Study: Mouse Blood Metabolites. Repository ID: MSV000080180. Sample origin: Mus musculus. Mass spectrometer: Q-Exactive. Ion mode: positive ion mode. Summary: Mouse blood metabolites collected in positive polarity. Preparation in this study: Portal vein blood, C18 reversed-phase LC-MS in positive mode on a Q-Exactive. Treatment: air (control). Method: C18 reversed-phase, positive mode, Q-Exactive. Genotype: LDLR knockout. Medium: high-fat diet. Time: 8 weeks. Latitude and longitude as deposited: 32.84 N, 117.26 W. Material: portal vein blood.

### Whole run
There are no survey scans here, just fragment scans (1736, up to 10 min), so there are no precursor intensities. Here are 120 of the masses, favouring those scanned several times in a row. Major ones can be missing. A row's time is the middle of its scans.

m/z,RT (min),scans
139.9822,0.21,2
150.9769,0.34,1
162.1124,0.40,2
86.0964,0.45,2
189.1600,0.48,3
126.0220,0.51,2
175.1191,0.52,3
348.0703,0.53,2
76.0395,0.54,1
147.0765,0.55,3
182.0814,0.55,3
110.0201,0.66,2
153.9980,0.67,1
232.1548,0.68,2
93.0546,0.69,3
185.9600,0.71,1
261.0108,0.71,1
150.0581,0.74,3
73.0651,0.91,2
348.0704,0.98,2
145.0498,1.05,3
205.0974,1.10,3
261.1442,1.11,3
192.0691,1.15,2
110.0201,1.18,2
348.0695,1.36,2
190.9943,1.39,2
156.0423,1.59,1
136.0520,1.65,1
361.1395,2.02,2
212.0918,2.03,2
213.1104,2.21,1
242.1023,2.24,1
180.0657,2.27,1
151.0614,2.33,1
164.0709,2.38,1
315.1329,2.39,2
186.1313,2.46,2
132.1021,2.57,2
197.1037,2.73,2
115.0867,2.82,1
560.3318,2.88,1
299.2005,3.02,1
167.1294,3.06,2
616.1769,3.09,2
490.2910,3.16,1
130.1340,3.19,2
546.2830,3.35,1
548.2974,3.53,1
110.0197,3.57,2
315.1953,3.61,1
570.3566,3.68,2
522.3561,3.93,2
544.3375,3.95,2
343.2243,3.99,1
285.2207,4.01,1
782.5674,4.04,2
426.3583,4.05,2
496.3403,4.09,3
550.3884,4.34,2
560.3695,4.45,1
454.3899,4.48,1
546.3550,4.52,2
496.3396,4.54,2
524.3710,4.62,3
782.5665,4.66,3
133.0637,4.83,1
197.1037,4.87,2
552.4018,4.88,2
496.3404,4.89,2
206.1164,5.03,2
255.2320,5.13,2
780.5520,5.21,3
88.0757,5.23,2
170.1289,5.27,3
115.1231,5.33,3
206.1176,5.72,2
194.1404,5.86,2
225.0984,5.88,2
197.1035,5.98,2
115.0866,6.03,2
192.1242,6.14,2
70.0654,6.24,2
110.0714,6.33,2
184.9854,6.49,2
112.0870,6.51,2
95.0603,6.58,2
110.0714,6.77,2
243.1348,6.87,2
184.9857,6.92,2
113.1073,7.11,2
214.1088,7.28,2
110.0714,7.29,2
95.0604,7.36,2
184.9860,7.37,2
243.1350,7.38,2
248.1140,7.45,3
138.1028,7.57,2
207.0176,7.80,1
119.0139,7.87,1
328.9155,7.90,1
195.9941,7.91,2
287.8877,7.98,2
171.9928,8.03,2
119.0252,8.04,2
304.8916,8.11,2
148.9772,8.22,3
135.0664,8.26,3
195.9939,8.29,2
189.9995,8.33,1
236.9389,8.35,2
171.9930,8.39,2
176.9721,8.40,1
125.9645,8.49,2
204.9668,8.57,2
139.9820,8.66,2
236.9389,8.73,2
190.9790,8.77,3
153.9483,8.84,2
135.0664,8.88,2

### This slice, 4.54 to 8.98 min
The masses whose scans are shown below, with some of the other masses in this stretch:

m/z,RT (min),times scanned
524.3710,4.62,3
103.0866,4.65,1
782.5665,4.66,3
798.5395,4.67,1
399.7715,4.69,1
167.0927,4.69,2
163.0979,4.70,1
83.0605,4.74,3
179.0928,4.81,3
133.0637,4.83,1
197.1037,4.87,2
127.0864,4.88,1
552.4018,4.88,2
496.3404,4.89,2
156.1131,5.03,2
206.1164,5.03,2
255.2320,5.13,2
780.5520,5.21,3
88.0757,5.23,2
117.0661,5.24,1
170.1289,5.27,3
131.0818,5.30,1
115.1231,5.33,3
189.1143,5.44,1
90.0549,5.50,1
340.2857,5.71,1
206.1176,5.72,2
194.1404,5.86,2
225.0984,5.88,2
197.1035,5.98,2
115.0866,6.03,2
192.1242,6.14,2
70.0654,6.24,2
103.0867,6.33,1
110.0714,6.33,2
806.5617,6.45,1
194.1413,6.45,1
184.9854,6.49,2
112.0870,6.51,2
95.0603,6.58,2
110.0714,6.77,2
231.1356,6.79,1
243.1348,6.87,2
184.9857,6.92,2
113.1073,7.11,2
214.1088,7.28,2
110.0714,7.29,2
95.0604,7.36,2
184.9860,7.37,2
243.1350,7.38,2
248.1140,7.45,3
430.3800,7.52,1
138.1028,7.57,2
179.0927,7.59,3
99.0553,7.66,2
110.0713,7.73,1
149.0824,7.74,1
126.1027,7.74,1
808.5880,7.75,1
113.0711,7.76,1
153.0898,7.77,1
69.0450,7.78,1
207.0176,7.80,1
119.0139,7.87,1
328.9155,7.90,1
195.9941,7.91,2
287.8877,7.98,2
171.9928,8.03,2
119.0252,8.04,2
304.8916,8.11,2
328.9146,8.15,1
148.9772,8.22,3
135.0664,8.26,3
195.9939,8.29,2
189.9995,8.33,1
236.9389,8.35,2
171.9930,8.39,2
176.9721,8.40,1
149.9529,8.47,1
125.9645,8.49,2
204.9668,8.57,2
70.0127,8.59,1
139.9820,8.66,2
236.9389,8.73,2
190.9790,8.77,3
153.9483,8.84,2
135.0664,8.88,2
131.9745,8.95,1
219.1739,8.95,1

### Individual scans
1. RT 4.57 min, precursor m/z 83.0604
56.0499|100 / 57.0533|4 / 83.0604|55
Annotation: Likely formula C4H6N2 ([M+H]+, ion C4H7N2+).
Candidates for C4H6N2 [M+H]+, with the chance of each: 0.39 Fomepizole, Cc1cn[nH]c1; 0.09 4-methylimidazole, Cc1cnc[nH]1; 0.52 not listed

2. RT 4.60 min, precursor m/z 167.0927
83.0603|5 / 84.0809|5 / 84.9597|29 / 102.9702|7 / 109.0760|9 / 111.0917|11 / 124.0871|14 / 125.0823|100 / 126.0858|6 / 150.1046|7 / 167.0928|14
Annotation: Assigned product ions: 125.0823 C5H9N4+, 124.0871 C6H10N3+, 111.0917 C6H11N2+, 109.0760 C6H9N2+. Likely formula C7H10N4O ([M+H]+, ion C7H11N4O+).
Candidates for C7H10N4O [M+H]+, with the chance of each: 0.06 CC(=O)Nc1nc(C)nc(C)n1 (in silico); 0.05 CC(=O)Nc1nnc(C)c(C)n1 (in silico); 0.04 N-[6-(methylamino)pyrimidin-4-yl]acetamide, CNc1cc(NC(C)=O)ncn1; 0.85 not listed

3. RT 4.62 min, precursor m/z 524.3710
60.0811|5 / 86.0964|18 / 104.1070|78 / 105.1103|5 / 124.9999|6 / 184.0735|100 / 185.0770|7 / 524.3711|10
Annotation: Peaks explained: 184.0735 C5H15NO4P+, 124.9999 C2H6O4P+, 104.1070 C5H14NO+, 86.0964 C5H12N+, 60.0811 C3H10N+. lysophosphatidylcholine; LPC 18:0; C26H54NO7P; [M+H]+.

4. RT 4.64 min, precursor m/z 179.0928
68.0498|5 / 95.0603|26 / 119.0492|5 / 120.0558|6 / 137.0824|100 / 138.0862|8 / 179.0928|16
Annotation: Peaks explained: 137.0824 C6H9N4+, 120.0558 C6H6N3+, 95.0603 C5H7N2+. Likely formula C8H10N4O ([M+H]+, ion C8H11N4O+).

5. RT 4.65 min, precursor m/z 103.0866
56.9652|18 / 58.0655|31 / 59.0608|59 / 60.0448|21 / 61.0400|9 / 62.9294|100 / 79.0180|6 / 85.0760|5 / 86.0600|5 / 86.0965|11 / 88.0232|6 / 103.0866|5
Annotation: Mass differences fit CH3NO to 58.0655. Likely formula C4H10N2O ([M+H]+, ion C4H11N2O+). Much of the strong signal is not assigned to this ion.

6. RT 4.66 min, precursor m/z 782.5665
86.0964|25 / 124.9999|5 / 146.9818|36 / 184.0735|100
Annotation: Fragment formulas: 146.9818 C2H5NaO4P+, 86.0964 C5H12N+. The ion is C42H82NNaO8P+. Class: Glycerophospholipids.

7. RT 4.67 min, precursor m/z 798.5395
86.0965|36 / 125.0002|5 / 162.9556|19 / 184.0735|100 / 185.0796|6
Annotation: Tentatively the lipid PC 34:1 (C42H82NO8P, [M+K]+). Another ion of the same compound would help confirm this.

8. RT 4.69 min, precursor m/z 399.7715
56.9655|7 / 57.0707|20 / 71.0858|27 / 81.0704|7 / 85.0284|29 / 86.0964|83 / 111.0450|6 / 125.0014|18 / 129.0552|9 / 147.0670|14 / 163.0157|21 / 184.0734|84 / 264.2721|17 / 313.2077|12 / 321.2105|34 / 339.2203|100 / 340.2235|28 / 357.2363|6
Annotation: Low-mass fragments fit 86.0964 C5H12N+, 85.0284 C4H5O2+, 81.0704 C6H9+, 71.0858 C5H11+, 57.0707 C4H9+.

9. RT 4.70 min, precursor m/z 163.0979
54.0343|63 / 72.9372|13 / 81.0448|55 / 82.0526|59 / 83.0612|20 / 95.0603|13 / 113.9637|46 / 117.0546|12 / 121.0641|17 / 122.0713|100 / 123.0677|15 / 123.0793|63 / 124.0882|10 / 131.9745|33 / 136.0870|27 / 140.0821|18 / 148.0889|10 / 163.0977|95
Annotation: Fragment formulas: 136.0870 C7H10N3+, 123.0677 C5H7N4+, 122.0713 C6H8N3+, 83.0612 C4H7N2+, 81.0448 C4H5N2+, 54.0343 C3H4N+. The ion is C8H11N4+.

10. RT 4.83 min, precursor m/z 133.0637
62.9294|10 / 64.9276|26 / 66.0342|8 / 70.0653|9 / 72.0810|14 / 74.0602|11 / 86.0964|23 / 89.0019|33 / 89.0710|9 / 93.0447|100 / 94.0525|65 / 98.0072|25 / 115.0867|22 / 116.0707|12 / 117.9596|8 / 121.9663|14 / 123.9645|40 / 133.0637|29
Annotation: Low-mass fragments fit 86.0964 C5H12N+, 72.0810 C4H10N+, 70.0653 C4H8N+, 66.0342 C4H4N+. Commonly read as 86.0964 (leucine or isoleucine immonium), though other structures fit.

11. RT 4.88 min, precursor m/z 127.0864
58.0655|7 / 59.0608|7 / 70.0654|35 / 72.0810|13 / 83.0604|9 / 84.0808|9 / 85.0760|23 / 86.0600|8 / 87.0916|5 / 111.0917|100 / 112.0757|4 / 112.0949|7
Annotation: Mass differences fit C2H2O to 85.0760. Fragment formulas: 86.0600 C4H8NO+, 85.0760 C4H9N2+, 84.0808 C5H10N+, 83.0604 C4H7N2+, 72.0810 C4H10N+, 70.0654 C4H8N+. The ion is C6H11N2O+.

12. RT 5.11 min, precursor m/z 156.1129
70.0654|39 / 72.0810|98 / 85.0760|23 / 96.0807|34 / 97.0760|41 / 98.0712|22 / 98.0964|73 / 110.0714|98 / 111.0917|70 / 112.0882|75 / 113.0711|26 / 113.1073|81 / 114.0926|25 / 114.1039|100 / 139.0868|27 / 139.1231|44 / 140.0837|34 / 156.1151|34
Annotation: Mass differences fit NH3 to 139.0868, HNCO to 113.1073, CH3NO to 111.0917, C2H6O to 110.0714. Assigned ions: 113.1073 C6H13N2+, 110.0714 C5H8N3+, 98.0964 C6H12N+, 72.0810 C4H10N+. The ion is C7H14N3O+.

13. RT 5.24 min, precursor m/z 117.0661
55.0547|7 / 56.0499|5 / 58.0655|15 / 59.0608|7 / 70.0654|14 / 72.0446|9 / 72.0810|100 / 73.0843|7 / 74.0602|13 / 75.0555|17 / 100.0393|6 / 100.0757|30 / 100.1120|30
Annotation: Mass differences fit C2H2O to 75.0555, HNCO to 74.0602. Peaks explained: 100.0393 C4H6NO2+, 75.0555 C2H7N2O+, 74.0602 C3H8NO+, 72.0446 C3H6NO+, 59.0608 C2H7N2+, 58.0655 C3H8N+. Likely formula C4H8N2O2 ([M+H]+, ion C4H9N2O2+). Much of the strong signal is not assigned to this ion.

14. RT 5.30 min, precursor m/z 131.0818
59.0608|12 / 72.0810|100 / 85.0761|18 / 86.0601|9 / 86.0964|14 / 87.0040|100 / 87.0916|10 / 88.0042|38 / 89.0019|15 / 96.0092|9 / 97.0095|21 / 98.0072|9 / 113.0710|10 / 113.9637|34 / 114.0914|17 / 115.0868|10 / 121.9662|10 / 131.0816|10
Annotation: Mass differences fit CH2O2 to 85.0761. Assigned product ions: 85.0761 C4H9N2+, 72.0810 C4H10N+, 59.0608 C2H7N2+. Likely formula C5H10N2O2 ([M+H]+, ion C5H11N2O2+). Much of the strong signal is not assigned to this ion.

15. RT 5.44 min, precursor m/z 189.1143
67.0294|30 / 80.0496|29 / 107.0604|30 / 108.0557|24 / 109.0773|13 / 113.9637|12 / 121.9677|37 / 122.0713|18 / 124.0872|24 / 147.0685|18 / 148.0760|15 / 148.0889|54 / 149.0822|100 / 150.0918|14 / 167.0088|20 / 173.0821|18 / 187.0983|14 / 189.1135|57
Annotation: Mass differences fit C3H6 to 147.0685. Tentative composition C10H13N4+. A better scan would help confirm this.

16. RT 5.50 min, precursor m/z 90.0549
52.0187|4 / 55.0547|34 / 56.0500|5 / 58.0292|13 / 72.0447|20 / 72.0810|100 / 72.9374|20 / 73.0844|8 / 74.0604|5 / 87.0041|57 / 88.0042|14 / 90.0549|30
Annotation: Mass differences fit H2O to 72.0447, CH4O to 58.0292. Tentative composition C3H8NO2+. A better scan would help confirm this. Much of the strong signal is not assigned to this ion.

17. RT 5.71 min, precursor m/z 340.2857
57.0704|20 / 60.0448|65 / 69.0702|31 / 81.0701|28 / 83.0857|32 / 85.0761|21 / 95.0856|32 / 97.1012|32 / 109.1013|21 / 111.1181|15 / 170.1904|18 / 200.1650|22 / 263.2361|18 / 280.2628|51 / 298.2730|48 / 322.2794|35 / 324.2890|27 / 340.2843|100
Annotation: Peaks explained: 298.2730 C18H36NO2+, 280.2628 C18H34NO+, 60.0448 C2H6NO+. Likely formula C20H37NO3 ([M+H]+, ion C20H38NO3+).

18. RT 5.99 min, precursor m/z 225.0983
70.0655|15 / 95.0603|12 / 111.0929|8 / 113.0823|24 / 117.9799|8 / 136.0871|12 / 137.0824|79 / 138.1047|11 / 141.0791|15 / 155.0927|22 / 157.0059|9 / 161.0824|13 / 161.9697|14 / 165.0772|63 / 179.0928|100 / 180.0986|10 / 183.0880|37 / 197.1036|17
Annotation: Mass differences fit CO to 197.1036, C2H2O to 183.0880, CH2O2 to 179.0928, C2H4O2 to 165.0772. Fragments: 183.0880 C7H11N4O2+, 179.0928 C8H11N4O+, 165.0772 C7H9N4O+, 137.0824 C6H9N4+. Likely formula C9H12N4O3 ([M+H]+, ion C9H13N4O3+).

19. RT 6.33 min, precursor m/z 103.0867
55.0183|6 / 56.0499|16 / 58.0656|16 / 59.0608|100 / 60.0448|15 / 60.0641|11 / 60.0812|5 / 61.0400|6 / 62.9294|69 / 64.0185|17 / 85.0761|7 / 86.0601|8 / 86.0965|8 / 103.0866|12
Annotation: Mass differences fit CH3NO to 58.0656. Assigned ions: 59.0608 C2H7N2+, 58.0656 C3H8N+. Likely formula C4H10N2O ([M+H]+, ion C4H11N2O+).

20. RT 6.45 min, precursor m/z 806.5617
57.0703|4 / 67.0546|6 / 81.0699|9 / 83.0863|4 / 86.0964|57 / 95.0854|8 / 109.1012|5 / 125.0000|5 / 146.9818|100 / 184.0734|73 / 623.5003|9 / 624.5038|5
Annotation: Low-mass fragments fit 109.1012 C8H13+, 95.0854 C7H11+, 86.0964 C5H12N+, 81.0699 C6H9+, 67.0546 C5H7+.

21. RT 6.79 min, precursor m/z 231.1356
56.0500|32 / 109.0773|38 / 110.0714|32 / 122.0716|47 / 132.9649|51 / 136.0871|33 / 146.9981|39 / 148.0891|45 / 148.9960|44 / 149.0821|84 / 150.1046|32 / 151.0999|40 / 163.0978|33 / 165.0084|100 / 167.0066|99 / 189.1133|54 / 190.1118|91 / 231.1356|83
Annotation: The ion is C11H15N6+. Another ion of the same compound would help confirm this. Much of the strong signal is not assigned to this ion.

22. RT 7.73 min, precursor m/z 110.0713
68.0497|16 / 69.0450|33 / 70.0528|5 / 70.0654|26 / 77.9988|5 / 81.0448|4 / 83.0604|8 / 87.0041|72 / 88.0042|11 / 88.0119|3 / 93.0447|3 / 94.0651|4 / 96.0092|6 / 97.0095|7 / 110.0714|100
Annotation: Mass differences fit HCN to 83.0604. Peaks explained: 83.0604 C4H7N2+, 70.0654 C4H8N+, 69.0450 C3H5N2+, 68.0497 C4H6N+. The ion is C5H8N3+.

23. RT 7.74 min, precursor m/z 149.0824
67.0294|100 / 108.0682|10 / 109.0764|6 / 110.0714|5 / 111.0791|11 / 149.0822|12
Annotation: Assigned ions: 110.0714 C5H8N3+, 109.0764 C6H9N2+, 67.0294 C3H3N2+. Likely formula C7H8N4 ([M+H]+, ion C7H9N4+).
Candidates for C7H8N4 [M+H]+, with the chance of each: 0.22 (2,6-dimethylpyrimidin-4-yl)cyanamide, Cc1cc(NC#N)nc(C)n1; 0.14 (4,6-Dimethylpyrimidin-2-yl)cyanamide, Cc1cc(C)nc(NC#N)n1; 0.10 5,7-dimethyl-[1,2,4]triazolo[1,5-a]pyrimidine, Cc1cc(C)n2ncnc2n1; 0.54 not listed

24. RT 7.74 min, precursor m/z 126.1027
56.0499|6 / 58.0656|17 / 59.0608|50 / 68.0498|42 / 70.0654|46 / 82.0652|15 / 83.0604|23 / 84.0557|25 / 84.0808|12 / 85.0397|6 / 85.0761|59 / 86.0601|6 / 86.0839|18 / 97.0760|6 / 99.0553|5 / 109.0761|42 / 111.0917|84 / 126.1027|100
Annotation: Mass differences fit NH3 to 109.0761, C3H6 to 84.0557. Fragments: 109.0761 C6H9N2+, 85.0761 C4H9N2+, 84.0557 C3H6N3+, 70.0654 C4H8N+, 68.0498 C4H6N+, 59.0608 C2H7N2+. The ion is C6H12N3+.

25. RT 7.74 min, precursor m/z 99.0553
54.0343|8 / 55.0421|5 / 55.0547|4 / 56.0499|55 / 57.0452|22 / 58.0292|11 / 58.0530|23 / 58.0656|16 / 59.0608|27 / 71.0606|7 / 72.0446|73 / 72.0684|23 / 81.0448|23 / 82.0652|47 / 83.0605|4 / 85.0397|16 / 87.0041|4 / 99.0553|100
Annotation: Mass differences fit H2O to 81.0448, HCN to 72.0446, C2H2O to 57.0452, HNCO to 56.0499. Assigned product ions: 72.0446 C3H6NO+, 56.0499 C3H6N+. Likely formula C4H6N2O ([M+H]+, ion C4H7N2O+).

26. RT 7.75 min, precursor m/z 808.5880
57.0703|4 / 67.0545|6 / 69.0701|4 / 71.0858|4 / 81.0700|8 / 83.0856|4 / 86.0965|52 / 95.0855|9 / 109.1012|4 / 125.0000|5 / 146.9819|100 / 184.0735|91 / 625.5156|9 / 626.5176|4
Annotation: Tentative composition C44H84NNaO8P+. A better scan would help confirm this.

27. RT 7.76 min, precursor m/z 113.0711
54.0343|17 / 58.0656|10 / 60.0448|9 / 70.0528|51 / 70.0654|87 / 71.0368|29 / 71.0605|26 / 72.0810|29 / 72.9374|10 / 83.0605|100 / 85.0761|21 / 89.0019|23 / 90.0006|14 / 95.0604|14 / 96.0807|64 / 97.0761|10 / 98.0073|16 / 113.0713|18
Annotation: Mass differences fit CO to 85.0761, CH2O to 83.0605, C2H2O to 71.0605, HNCO to 70.0654. Assigned product ions: 85.0761 C4H9N2+, 83.0605 C4H7N2+, 71.0605 C3H7N2+, 70.0654 C4H8N+. Likely formula C5H8N2O ([M+H]+, ion C5H9N2O+).

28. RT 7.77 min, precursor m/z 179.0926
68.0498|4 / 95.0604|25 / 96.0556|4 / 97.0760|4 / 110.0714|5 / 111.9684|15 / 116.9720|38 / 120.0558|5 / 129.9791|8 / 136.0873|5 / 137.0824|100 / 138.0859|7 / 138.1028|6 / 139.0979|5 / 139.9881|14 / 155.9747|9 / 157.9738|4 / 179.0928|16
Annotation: Mass differences fit C2H2O to 137.0824. Peaks explained: 137.0824 C6H9N4+, 120.0558 C6H6N3+, 95.0604 C5H7N2+. Likely formula C8H10N4O ([M+H]+, ion C8H11N4O+).

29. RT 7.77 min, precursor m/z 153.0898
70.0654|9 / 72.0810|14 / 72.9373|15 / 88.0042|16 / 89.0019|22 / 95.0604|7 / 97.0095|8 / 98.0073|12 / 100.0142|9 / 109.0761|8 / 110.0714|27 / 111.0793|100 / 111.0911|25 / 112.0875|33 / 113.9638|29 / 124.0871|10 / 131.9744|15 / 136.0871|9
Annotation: Mass differences fit C2H2O to 111.0793. Low-mass fragments fit 109.0761 C6H9N2+, 95.0604 C5H7N2+, 72.0810 C4H10N+.

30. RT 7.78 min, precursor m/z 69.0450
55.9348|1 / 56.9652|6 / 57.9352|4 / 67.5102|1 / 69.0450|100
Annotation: The ion is C3H5N2+. May be an in-source fragment.

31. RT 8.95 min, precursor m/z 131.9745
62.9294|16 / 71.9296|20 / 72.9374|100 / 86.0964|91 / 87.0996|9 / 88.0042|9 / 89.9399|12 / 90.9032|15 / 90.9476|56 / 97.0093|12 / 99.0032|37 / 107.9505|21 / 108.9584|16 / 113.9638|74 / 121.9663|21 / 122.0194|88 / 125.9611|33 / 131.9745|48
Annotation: Reads as iron adduct ion (FeC2H6NO2+).

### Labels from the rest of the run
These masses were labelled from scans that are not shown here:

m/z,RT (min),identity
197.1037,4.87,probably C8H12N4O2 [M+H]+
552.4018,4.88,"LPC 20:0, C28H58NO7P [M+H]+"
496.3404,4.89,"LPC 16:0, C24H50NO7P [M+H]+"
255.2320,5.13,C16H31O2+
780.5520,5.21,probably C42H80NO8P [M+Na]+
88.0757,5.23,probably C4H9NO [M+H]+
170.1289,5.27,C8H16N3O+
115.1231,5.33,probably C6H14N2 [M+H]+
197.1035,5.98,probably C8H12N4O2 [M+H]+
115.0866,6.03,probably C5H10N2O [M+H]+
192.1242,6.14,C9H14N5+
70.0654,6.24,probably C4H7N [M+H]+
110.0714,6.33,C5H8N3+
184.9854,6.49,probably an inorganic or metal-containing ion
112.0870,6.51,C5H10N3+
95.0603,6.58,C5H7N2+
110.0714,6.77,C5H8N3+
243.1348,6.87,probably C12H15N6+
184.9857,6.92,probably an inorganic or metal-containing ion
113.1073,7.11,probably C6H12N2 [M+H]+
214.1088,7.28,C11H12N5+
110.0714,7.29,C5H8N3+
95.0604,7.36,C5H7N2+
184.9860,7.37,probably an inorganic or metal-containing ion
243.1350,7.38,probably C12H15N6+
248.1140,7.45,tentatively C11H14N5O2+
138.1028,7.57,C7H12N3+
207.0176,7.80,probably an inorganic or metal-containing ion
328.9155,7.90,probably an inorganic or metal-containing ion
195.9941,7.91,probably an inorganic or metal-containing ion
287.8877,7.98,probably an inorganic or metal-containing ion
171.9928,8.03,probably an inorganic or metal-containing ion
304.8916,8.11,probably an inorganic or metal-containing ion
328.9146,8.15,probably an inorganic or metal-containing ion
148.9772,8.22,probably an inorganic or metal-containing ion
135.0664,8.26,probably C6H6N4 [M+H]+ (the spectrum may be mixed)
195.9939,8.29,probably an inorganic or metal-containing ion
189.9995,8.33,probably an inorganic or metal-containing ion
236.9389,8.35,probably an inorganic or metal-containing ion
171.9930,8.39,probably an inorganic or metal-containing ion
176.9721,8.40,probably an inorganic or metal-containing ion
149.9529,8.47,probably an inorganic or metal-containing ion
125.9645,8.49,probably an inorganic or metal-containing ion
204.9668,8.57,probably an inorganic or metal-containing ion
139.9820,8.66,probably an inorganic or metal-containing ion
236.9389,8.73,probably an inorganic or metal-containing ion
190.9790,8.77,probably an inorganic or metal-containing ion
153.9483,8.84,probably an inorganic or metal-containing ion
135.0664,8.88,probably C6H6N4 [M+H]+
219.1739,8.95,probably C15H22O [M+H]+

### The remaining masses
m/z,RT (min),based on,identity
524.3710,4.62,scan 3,"LPC 18:0, C26H54NO7P [M+H]+"
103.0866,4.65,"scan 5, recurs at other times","probably C4H10N2O [M+H]+ (the spectrum may be mixed) (perhaps background, or a peak's tail)"
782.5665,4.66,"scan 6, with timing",probably [M+Na]+ of the molecule that gives 798.5395 (tentatively PC 34:1)
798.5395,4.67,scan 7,"tentatively PC 34:1, C42H82NO8P [M+K]+"
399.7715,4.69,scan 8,unknown
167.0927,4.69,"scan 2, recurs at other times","probably C7H10N4O [M+H]+ (perhaps background, or a peak's tail)"
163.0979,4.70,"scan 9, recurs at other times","C8H11N4+ (perhaps background, or a peak's tail)"
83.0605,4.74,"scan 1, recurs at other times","probably C4H6N2 [M+H]+ (perhaps background, or a peak's tail)"
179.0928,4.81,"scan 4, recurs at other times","probably C8H10N4O [M+H]+ (perhaps background, or a peak's tail)"
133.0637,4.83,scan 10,unknown
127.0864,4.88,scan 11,probably C6H11N2O+
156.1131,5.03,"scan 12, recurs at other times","C7H14N3O+ (perhaps background, or a peak's tail)"
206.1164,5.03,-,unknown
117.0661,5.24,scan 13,probably C4H8N2O2 [M+H]+ (the spectrum may be mixed)
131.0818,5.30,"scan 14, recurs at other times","probably C5H10N2O2 [M+H]+ (the spectrum may be mixed) (perhaps background, or a peak's tail)"
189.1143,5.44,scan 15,tentatively C10H13N4+
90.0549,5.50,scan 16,tentatively C3H8NO2+ (the spectrum may be mixed)
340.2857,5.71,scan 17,probably C20H37NO3 [M+H]+
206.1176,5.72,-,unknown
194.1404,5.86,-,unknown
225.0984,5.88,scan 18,probably C9H12N4O3 [M+H]+
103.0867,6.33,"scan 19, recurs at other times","probably C4H10N2O [M+H]+ (perhaps background, or a peak's tail)"
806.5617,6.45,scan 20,unknown
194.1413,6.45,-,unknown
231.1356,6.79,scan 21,probably C11H15N6+ (the spectrum may be mixed)
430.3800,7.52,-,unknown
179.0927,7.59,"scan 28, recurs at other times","probably C8H10N4O [M+H]+ (perhaps background, or a peak's tail)"
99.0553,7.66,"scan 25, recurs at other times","probably C4H6N2O [M+H]+ (perhaps background, or a peak's tail)"
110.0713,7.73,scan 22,C5H8N3+
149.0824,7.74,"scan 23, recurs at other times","probably C7H8N4 [M+H]+ (perhaps background, or a peak's tail)"
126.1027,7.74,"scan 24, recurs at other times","C6H12N3+ (perhaps background, or a peak's tail)"
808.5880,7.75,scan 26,tentatively C44H84NNaO8P+
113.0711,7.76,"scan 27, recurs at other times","probably C5H8N2O [M+H]+ (perhaps background, or a peak's tail)"
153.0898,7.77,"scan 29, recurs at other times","unknown (perhaps background, or a peak's tail)"
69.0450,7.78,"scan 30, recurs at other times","probably C3H5N2+ (perhaps background, or a peak's tail)"
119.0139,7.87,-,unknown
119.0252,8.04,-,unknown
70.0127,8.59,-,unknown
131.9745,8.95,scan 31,probably an iron adduct ion

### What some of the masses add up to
- At 4.67 min, 2 masses probably come from one molecule, tentatively PC 34:1 (C42H82NO8P): 798.5395 [M+K]+ and 782.5665 [M+Na]+.